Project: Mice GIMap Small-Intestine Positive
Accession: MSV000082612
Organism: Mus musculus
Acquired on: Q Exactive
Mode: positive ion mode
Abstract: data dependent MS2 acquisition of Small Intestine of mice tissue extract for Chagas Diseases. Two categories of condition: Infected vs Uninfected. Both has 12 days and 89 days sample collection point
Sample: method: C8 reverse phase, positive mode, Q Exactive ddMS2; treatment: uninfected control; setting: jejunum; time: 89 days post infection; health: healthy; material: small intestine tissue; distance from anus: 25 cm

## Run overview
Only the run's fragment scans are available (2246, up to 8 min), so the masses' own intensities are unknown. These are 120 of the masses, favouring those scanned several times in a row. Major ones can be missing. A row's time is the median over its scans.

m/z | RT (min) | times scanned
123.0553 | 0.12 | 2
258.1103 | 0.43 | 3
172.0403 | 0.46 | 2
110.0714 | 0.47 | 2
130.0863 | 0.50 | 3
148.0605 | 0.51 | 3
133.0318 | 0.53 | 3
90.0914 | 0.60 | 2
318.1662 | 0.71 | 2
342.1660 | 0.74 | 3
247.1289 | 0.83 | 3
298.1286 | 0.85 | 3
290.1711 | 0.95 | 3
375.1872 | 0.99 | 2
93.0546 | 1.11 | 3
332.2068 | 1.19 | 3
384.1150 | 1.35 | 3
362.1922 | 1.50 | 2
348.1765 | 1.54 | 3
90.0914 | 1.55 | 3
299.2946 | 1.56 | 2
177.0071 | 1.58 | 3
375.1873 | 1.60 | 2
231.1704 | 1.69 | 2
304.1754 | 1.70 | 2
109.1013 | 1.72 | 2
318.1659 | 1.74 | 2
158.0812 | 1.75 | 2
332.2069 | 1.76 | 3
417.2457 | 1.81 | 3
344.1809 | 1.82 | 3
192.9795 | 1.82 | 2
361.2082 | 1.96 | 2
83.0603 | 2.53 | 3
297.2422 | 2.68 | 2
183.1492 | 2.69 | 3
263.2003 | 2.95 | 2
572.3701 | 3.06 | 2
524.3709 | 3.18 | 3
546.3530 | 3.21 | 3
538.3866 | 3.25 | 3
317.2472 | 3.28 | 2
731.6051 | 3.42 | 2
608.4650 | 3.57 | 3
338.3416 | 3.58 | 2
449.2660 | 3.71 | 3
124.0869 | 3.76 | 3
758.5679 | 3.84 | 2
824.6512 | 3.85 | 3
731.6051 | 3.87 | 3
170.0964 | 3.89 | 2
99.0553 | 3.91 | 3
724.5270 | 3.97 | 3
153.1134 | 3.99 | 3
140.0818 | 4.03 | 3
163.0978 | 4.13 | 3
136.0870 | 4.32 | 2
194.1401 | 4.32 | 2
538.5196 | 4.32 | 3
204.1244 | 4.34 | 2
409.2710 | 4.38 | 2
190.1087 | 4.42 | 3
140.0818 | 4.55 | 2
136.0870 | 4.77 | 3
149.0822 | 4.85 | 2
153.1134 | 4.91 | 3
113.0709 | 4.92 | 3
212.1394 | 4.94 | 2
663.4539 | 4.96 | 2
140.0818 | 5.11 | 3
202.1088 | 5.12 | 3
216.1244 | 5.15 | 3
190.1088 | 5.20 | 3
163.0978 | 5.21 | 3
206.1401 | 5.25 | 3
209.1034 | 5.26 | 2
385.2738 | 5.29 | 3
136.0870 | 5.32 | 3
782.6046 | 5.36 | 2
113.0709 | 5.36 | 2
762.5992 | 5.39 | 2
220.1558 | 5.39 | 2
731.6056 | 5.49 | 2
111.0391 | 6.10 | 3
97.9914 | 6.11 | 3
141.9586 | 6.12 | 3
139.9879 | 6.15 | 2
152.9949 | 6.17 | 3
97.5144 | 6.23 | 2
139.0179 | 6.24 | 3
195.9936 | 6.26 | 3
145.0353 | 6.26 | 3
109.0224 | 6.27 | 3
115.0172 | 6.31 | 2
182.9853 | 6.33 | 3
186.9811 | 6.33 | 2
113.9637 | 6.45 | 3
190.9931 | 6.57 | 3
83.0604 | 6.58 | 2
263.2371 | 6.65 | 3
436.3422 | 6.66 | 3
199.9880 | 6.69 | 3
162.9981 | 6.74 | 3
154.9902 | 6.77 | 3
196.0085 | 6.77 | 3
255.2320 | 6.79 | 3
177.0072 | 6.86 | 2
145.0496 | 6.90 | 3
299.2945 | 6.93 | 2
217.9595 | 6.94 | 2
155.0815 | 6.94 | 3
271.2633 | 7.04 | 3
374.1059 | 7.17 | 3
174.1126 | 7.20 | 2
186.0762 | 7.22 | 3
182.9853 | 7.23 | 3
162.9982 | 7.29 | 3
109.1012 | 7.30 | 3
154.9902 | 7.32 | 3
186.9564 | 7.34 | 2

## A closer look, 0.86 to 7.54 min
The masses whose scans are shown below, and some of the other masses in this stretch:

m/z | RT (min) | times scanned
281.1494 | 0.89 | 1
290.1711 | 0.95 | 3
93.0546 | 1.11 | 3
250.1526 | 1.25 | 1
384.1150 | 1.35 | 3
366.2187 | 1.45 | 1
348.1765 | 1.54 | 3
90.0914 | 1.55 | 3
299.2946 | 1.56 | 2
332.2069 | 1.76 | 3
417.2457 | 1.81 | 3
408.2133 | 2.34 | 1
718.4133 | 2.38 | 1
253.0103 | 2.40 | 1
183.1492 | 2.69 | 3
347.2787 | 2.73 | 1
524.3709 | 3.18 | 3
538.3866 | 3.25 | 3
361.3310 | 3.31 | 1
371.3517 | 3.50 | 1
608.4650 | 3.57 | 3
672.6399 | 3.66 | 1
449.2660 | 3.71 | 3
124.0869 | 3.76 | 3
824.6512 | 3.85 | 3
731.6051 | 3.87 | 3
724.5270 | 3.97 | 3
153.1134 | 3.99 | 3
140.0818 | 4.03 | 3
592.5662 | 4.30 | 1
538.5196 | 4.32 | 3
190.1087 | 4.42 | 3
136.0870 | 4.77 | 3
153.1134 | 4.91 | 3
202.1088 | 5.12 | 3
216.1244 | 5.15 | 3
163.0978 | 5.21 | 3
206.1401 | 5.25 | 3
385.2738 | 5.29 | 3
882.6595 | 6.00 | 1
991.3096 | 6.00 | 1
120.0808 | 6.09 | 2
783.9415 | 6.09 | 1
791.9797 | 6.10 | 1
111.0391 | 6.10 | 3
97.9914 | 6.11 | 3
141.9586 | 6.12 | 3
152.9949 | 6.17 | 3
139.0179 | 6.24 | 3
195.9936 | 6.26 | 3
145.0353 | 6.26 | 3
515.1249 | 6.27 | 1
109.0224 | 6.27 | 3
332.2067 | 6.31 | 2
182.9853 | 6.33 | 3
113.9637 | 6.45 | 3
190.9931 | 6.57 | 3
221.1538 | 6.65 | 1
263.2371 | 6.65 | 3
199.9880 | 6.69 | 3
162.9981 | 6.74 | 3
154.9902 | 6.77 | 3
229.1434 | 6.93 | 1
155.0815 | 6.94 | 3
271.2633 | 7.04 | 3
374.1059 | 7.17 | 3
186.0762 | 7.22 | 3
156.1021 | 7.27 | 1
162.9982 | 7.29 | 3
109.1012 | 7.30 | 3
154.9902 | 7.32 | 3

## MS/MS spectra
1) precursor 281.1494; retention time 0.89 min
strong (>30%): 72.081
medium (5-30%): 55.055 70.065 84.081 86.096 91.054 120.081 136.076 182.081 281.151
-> C14H20N2O4, [M+H]+: Val-Tyr or an isomer (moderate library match). CC(C)C(N)C(=O)NC(Cc1ccc(O)cc1)C(=O)O. (Organic acids and derivatives > Carboxylic acids and derivatives).
Assigned peaks:
m/z 281.151 precursor
m/z 182.081 C9H12NO3+ (loss of C5H9NO)
m/z 136.076 C8H10NO+ (loss of C6H11NO3)
m/z 91.054 C7H7+ (loss of C7H14N2O4)
m/z 72.081 C4H10N+
m/z 55.055 C4H7+

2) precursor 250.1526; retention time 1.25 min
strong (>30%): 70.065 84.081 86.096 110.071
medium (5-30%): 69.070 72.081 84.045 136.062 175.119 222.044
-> By mass alone: 110.071 C5H8N3+, 86.096 C5H12N+, 84.081 C5H10N+, 84.045 C4H6NO+, 72.081 C4H10N+, 70.065 C4H8N+, 69.070 C5H9+. Often a marker: 110.071 (histidine immonium), 86.096 (leucine or isoleucine immonium), 84.081 (lysine or pipecolate immonium); isomers are possible. Formula: undetermined. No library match.

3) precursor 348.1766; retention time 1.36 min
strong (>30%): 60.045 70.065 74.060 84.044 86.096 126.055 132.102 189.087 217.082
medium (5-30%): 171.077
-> Tentatively Thr-Asp-Ile, CCC(C)C(NC(=O)C(CC(=O)O)NC(=O)C(N)C(C)O)C(=O)O or a related isomer (C14H25N3O7, [M+H]+). Estimated probability 0.52. Class: Polypeptides.
Ranked candidates for C14H25N3O7 [M+H]+:
Thr-Asp-Ile, CCC(C)C(NC(=O)C(CC(=O)O)NC(=O)C(N)C(C)O)C(=O)O 0.29
Thr-Asp-Leu, CC(C)CC(NC(=O)C(CC(=O)O)NC(=O)C(N)C(C)O)C(=O)O 0.10
none of these 0.61
Assigned peaks:
m/z 217.082 C8H13N2O5+ (loss of C6H13NO2)
m/z 189.087 C7H13N2O4+ (loss of C7H13NO3)
m/z 171.077 C7H11N2O3+ (loss of C7H15NO4)
m/z 132.102 C6H14NO2+
m/z 126.055 C6H8NO2+
m/z 86.096 C5H12N+
m/z 84.044 C4H6NO+
m/z 74.060 C3H8NO+
m/z 70.065 C4H8N+
m/z 60.045 C2H6NO+

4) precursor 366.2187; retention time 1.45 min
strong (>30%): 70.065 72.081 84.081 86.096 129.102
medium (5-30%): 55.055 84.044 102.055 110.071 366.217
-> By mass alone: 129.102 C6H13N2O+, 110.071 C5H8N3+, 102.055 C4H8NO2+, 86.096 C5H12N+, 84.081 C5H10N+, 84.044 C4H6NO+, 72.081 C4H10N+, 70.065 C4H8N+, 55.055 C4H7+. Often a marker: 110.071 (histidine immonium), 86.096 (leucine or isoleucine immonium), 84.081 (lysine or pipecolate immonium); isomers are possible. Formula: undetermined. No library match.

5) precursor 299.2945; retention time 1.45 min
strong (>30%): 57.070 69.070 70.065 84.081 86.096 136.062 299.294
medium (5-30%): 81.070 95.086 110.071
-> By mass alone: 95.086 C7H11+, 86.096 C5H12N+, 84.081 C5H10N+, 81.070 C6H9+, 70.065 C4H8N+, 69.070 C5H9+, 57.070 C4H9+. Often a marker: 86.096 (leucine or isoleucine immonium), 84.081 (lysine or pipecolate immonium), 70.065 (proline immonium); isomers are possible. Formula: undetermined. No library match.

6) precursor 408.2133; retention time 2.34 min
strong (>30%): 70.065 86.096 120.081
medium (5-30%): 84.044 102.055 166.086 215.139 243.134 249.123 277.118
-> Ion C20H30N3O6+, likely [M+H]+ of C20H29N3O6; structure open. Estimated probability 0.98. Class: Polypeptides.
Ranked candidates for C20H29N3O6 [M+H]+:
Glu-Phe-Ile, CCC(C)C(NC(=O)C(Cc1ccccc1)NC(=O)C(N)CCC(=O)O)C(=O)O 0.10
Glu-Ile-Phe, CCC(C)C(NC(=O)C(N)CCC(=O)O)C(=O)NC(Cc1ccccc1)C(=O)O 0.07
none of these 0.83
Assigned peaks:
m/z 277.118 C14H17N2O4+ (loss of C6H13NO2)
m/z 249.123 C13H17N2O3+ (loss of C7H13NO3)
m/z 243.134 C11H19N2O4+ (loss of C9H11NO2)
m/z 215.139 C10H19N2O3+ (loss of C10H11NO3)
m/z 166.086 C9H12NO2+
m/z 120.081 C8H10N+
m/z 102.055 C4H8NO2+
m/z 86.096 C5H12N+
m/z 84.044 C4H6NO+
m/z 70.065 C4H8N+

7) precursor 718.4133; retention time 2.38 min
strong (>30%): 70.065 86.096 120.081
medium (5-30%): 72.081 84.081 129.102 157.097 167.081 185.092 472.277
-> Ion C35H56N7O9+, likely [M+H]+ of C35H55N7O9; structure open. Estimated probability 0.72.
Assigned peaks:
m/z 472.277 C21H38N5O7+
m/z 185.092 C8H13N2O3+
m/z 167.081 C8H11N2O2+
m/z 157.097 C7H13N2O2+
m/z 129.102 C6H13N2O+
m/z 120.081 C8H10N+
m/z 86.096 C5H12N+
m/z 84.081 C5H10N+
m/z 72.081 C4H10N+
m/z 70.065 C4H8N+

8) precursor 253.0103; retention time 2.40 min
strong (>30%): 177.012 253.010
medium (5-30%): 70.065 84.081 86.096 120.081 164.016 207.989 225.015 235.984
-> Tentatively Oc1ccc2nc(C3=NC(O)CS3)sc2c1 (C10H8N2O2S2, [M+H]+). Estimated probability 0.60. Class: Benzothiazoles.
Ranked candidates for C10H8N2O2S2 [M+H]+:
Oc1ccc2nc(C3=NC(O)CS3)sc2c1 0.60
Oc1cccc2sc(C3=NC(O)CS3)nc12 (in silico) 0.03
none of these 0.37
Assigned peaks:
m/z 253.010 precursor
m/z 235.984 C10H6NO2S2+ (loss of NH3)
m/z 225.015 C9H9N2OS2+ (loss of CO)
m/z 207.989 C9H6NOS2+ (loss of CH3NO)
m/z 177.012 C8H5N2OS+ (loss of C2H4OS)
m/z 164.016 C8H6NOS+ (loss of C2H3NOS)

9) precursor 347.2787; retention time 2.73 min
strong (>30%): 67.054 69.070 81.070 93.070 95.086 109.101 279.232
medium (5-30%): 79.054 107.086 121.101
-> By mass alone: 121.101 C9H13+, 109.101 C8H13+, 107.086 C8H11+, 95.086 C7H11+, 93.070 C7H9+, 81.070 C6H9+, 79.054 C6H7+, 69.070 C5H9+, 67.054 C5H7+. Formula: undetermined. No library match.

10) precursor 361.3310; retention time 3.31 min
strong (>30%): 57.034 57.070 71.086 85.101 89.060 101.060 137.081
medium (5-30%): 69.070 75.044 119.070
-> Tentatively 1-hexadecoxy-3-(2-hydroxyethoxy)propan-2-ol, CCCCCCCCCCCCCCCCOCC(O)COCCO or a related isomer (C21H44O4, [M+H]+). Estimated probability 0.51.
Ranked candidates for C21H44O4 [M+H]+:
1-hexadecoxy-3-(2-hydroxyethoxy)propan-2-ol, CCCCCCCCCCCCCCCCOCC(O)COCCO 0.36
3-(2-hexadecoxyethoxy)propane-1,2-diol, CCCCCCCCCCCCCCCCOCCOCC(O)CO 0.07
none of these 0.57
Assigned peaks:
m/z 137.081 C5H13O4+
m/z 119.070 C5H11O3+
m/z 101.060 C5H9O2+
m/z 85.101 C6H13+
m/z 75.044 C3H7O2+
m/z 71.086 C5H11+
m/z 69.070 C5H9+
m/z 57.070 C4H9+
m/z 57.034 C3H5O+

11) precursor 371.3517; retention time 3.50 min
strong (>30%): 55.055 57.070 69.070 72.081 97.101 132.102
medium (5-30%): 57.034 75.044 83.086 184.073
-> By mass alone: 132.102 C6H14NO2+, 97.101 C7H13+, 83.086 C6H11+, 75.044 C3H7O2+, 72.081 C4H10N+, 69.070 C5H9+, 57.070 C4H9+, 57.034 C3H5O+, 55.055 C4H7+. Formula: undetermined. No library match.

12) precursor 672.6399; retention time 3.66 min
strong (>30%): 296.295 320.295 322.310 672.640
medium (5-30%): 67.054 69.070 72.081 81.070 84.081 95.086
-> Tentative composition C43H82N3O2+. Estimated probability 0.67.
Ranked candidates for C43H81N3O2 [M+H]+:
CCCCCC=CCC=CCCCCCCCC(=O)NCCCCNCCCNC(=O)CCCCCCCC=CCCCCCCCC (in silico) 0.19
none of these 0.81
Assigned peaks:
m/z 672.640 precursor
m/z 322.310 C21H40NO+
m/z 320.295 C21H38NO+
m/z 296.295 C19H38NO+
m/z 95.086 C7H11+
m/z 84.081 C5H10N+
m/z 81.070 C6H9+
m/z 72.081 C4H10N+
m/z 69.070 C5H9+
m/z 67.054 C5H7+

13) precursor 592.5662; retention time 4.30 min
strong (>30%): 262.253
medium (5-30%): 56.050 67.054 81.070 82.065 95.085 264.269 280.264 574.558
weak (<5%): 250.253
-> A weak lead: Cer 38:2;O2, C38H73NO3, [M+H]+. Estimated probability 0.63.
Assigned peaks:
m/z 574.558 C38H72NO2+ (loss of H2O)
m/z 280.264 C18H34NO+
m/z 264.269 C18H34N+
m/z 262.253 C18H32N+
m/z 250.253 C17H32N+
m/z 95.085 C7H11+
m/z 82.065 C5H8N+
m/z 81.070 C6H9+
m/z 67.054 C5H7+
m/z 56.050 C3H6N+

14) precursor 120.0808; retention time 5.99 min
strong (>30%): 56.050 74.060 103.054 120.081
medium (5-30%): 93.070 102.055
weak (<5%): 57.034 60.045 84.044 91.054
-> Ion formula C8H10N+; adduct and structure open. Estimated probability 1.00.
Assigned peaks:
m/z 120.081 precursor
m/z 103.054 C8H7+ (loss of NH3)
m/z 93.070 C7H9+ (loss of HCN)
m/z 91.054 C7H7+ (loss of CH3N)
m/z 56.050 C3H6N+ (loss of C5H4)

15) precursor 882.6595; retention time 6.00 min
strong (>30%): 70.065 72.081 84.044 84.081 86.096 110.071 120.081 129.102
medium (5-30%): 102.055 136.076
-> By mass alone: 136.076 C8H10NO+, 129.102 C6H13N2O+, 120.081 C8H10N+, 110.071 C5H8N3+, 102.055 C4H8NO2+, 86.096 C5H12N+, 84.081 C5H10N+, 84.044 C4H6NO+, 72.081 C4H10N+, 70.065 C4H8N+. Often a marker: 136.076 (tyrosine immonium), 120.081 (phenylalanine immonium), 110.071 (histidine immonium); isomers are possible. Formula: undetermined. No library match.

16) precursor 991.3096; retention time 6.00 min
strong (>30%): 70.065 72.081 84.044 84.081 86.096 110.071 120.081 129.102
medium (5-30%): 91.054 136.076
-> By mass alone: 136.076 C8H10NO+, 129.102 C6H13N2O+, 120.081 C8H10N+, 110.071 C5H8N3+, 91.054 C7H7+, 86.096 C5H12N+, 84.081 C5H10N+, 84.044 C4H6NO+, 72.081 C4H10N+, 70.065 C4H8N+. Often a marker: 136.076 (tyrosine immonium), 120.081 (phenylalanine immonium), 110.071 (histidine immonium); isomers are possible. Formula: undetermined. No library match.

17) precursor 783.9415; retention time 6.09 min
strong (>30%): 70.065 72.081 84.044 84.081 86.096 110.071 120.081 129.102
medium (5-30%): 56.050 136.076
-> By mass alone: 136.076 C8H10NO+, 129.102 C6H13N2O+, 120.081 C8H10N+, 110.071 C5H8N3+, 86.096 C5H12N+, 84.081 C5H10N+, 84.044 C4H6NO+, 72.081 C4H10N+, 70.065 C4H8N+, 56.050 C3H6N+. Often a marker: 136.076 (tyrosine immonium), 120.081 (phenylalanine immonium), 110.071 (histidine immonium); isomers are possible. Formula: undetermined. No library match.

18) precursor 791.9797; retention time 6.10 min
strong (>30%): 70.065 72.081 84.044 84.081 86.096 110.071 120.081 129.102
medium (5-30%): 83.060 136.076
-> By mass alone: 136.076 C8H10NO+, 129.102 C6H13N2O+, 120.081 C8H10N+, 110.071 C5H8N3+, 86.096 C5H12N+, 84.081 C5H10N+, 84.044 C4H6NO+, 83.060 C4H7N2+, 72.081 C4H10N+, 70.065 C4H8N+. Often a marker: 136.076 (tyrosine immonium), 120.081 (phenylalanine immonium), 110.071 (histidine immonium); isomers are possible. Formula: undetermined. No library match.

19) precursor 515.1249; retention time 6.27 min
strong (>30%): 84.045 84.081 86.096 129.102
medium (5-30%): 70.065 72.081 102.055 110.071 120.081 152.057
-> By mass alone: 129.102 C6H13N2O+, 120.081 C8H10N+, 110.071 C5H8N3+, 102.055 C4H8NO2+, 86.096 C5H12N+, 84.081 C5H10N+, 84.045 C4H6NO+, 72.081 C4H10N+, 70.065 C4H8N+. Often a marker: 86.096 (leucine or isoleucine immonium), 84.081 (lysine or pipecolate immonium), 84.045 (glutamate or glutamine fragment); isomers are possible. Ranked ion formulas (unconfirmed): C19H23N4O13+, score 0.26. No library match.

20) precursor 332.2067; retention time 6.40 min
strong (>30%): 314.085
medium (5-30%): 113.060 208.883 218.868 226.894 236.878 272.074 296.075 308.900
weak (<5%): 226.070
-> Tentative composition C16H30NO6+. This spectrum alone may not be enough to confirm it. Some main peaks are unassigned, so the spectrum may be mixed.

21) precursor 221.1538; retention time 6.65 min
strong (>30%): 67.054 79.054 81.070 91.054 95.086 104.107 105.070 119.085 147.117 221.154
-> Ion formula C14H21O2+; adduct and structure open. Estimated probability 0.99.
Assigned peaks:
m/z 221.154 precursor
m/z 147.117 C11H15+ (loss of C3H6O2)
m/z 119.085 C9H11+ (loss of C5H10O2)
m/z 105.070 C8H9+ (loss of C6H12O2)
m/z 95.086 C7H11+ (loss of C7H10O2)
m/z 91.054 C7H7+ (loss of C7H14O2)
m/z 81.070 C6H9+ (loss of C8H12O2)
m/z 79.054 C6H7+ (loss of C8H14O2)
m/z 67.054 C5H7+ (loss of C9H14O2)

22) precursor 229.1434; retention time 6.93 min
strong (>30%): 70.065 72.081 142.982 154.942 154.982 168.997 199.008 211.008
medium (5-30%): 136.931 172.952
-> By mass alone: 72.081 C4H10N+, 70.065 C4H8N+. Often a marker: 70.065 (proline immonium); isomers are possible. Formula: undetermined. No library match.

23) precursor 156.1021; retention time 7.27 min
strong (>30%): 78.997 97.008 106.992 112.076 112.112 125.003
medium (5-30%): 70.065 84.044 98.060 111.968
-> Ion formula C8H14NO2+; adduct and structure open. Some main peaks are unassigned, so the spectrum may be mixed.

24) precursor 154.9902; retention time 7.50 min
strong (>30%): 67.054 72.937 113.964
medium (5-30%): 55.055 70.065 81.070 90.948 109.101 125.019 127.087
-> Reads as iron adduct ion (FeC4H7N2O+). Estimated probability 0.91.

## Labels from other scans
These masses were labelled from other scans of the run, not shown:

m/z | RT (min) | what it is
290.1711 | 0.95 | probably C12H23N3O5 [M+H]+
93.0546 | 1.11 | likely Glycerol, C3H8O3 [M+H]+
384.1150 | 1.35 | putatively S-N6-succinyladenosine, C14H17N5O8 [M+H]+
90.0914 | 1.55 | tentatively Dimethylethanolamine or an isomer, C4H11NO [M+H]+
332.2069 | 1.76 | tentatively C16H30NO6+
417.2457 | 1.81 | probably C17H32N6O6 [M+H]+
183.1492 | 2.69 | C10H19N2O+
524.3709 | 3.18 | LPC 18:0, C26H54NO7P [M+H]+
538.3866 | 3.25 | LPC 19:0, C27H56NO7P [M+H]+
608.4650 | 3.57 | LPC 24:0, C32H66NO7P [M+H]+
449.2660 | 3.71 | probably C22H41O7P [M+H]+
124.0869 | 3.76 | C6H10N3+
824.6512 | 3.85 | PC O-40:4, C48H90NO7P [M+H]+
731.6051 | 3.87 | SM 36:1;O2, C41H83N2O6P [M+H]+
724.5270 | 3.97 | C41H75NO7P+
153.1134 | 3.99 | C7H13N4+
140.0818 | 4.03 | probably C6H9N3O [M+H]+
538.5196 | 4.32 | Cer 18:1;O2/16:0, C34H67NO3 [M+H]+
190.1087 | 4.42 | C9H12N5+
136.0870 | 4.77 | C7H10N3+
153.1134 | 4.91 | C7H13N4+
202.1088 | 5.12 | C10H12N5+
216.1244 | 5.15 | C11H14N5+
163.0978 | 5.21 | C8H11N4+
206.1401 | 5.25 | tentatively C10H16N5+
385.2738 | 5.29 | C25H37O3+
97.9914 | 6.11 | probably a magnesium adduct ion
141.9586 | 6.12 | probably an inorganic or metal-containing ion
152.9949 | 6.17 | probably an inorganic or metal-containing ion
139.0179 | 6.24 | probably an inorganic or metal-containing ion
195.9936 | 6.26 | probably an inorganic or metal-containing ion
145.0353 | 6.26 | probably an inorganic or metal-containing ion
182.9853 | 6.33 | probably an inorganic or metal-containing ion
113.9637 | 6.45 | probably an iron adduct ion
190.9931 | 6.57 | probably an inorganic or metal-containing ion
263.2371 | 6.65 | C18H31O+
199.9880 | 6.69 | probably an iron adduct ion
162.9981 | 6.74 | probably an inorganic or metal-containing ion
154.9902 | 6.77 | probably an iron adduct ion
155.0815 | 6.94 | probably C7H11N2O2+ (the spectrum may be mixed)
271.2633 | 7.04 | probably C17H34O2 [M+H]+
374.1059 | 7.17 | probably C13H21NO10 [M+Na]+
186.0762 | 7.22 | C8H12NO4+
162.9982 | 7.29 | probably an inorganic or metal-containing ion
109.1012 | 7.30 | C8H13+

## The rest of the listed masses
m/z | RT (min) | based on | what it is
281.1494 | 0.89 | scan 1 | tentatively Val-Tyr or an isomer, C14H20N2O4 [M+H]+
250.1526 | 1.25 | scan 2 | unlabelled
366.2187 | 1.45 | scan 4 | unlabelled
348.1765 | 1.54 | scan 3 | tentatively Thr-Asp-Ile or an isomer, C14H25N3O7 [M+H]+
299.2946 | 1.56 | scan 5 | unlabelled
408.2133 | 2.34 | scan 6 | probably C20H29N3O6 [M+H]+
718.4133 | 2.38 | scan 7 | probably C35H55N7O9 [M+H]+
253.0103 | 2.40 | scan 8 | tentatively Oc1ccc2nc(C3=NC(O)CS3)sc2c1, C10H8N2O2S2 [M+H]+
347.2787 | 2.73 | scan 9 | unlabelled
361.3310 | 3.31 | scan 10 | tentatively 1-hexadecoxy-3-(2-hydroxyethoxy)propan-2-ol or an isomer, C21H44O4 [M+H]+, usually a lab contaminant
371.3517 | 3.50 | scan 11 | unlabelled
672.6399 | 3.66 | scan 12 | tentatively C43H82N3O2+
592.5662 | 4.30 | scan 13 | tentatively Cer 38:2;O2, C38H73NO3 [M+H]+
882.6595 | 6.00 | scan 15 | unlabelled
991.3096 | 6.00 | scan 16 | unlabelled
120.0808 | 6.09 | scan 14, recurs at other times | C8H10N+ (perhaps background, or a peak's tail)
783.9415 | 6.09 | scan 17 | unlabelled
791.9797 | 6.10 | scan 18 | unlabelled
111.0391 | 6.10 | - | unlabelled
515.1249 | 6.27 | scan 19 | unlabelled
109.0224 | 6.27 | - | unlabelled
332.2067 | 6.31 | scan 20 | tentatively C16H30NO6+ (the spectrum may be mixed)
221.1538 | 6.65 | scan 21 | C14H21O2+
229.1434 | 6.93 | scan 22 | unlabelled
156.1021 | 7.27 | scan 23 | probably C8H14NO2+ (the spectrum may be mixed)
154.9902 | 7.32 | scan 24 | probably an iron adduct ion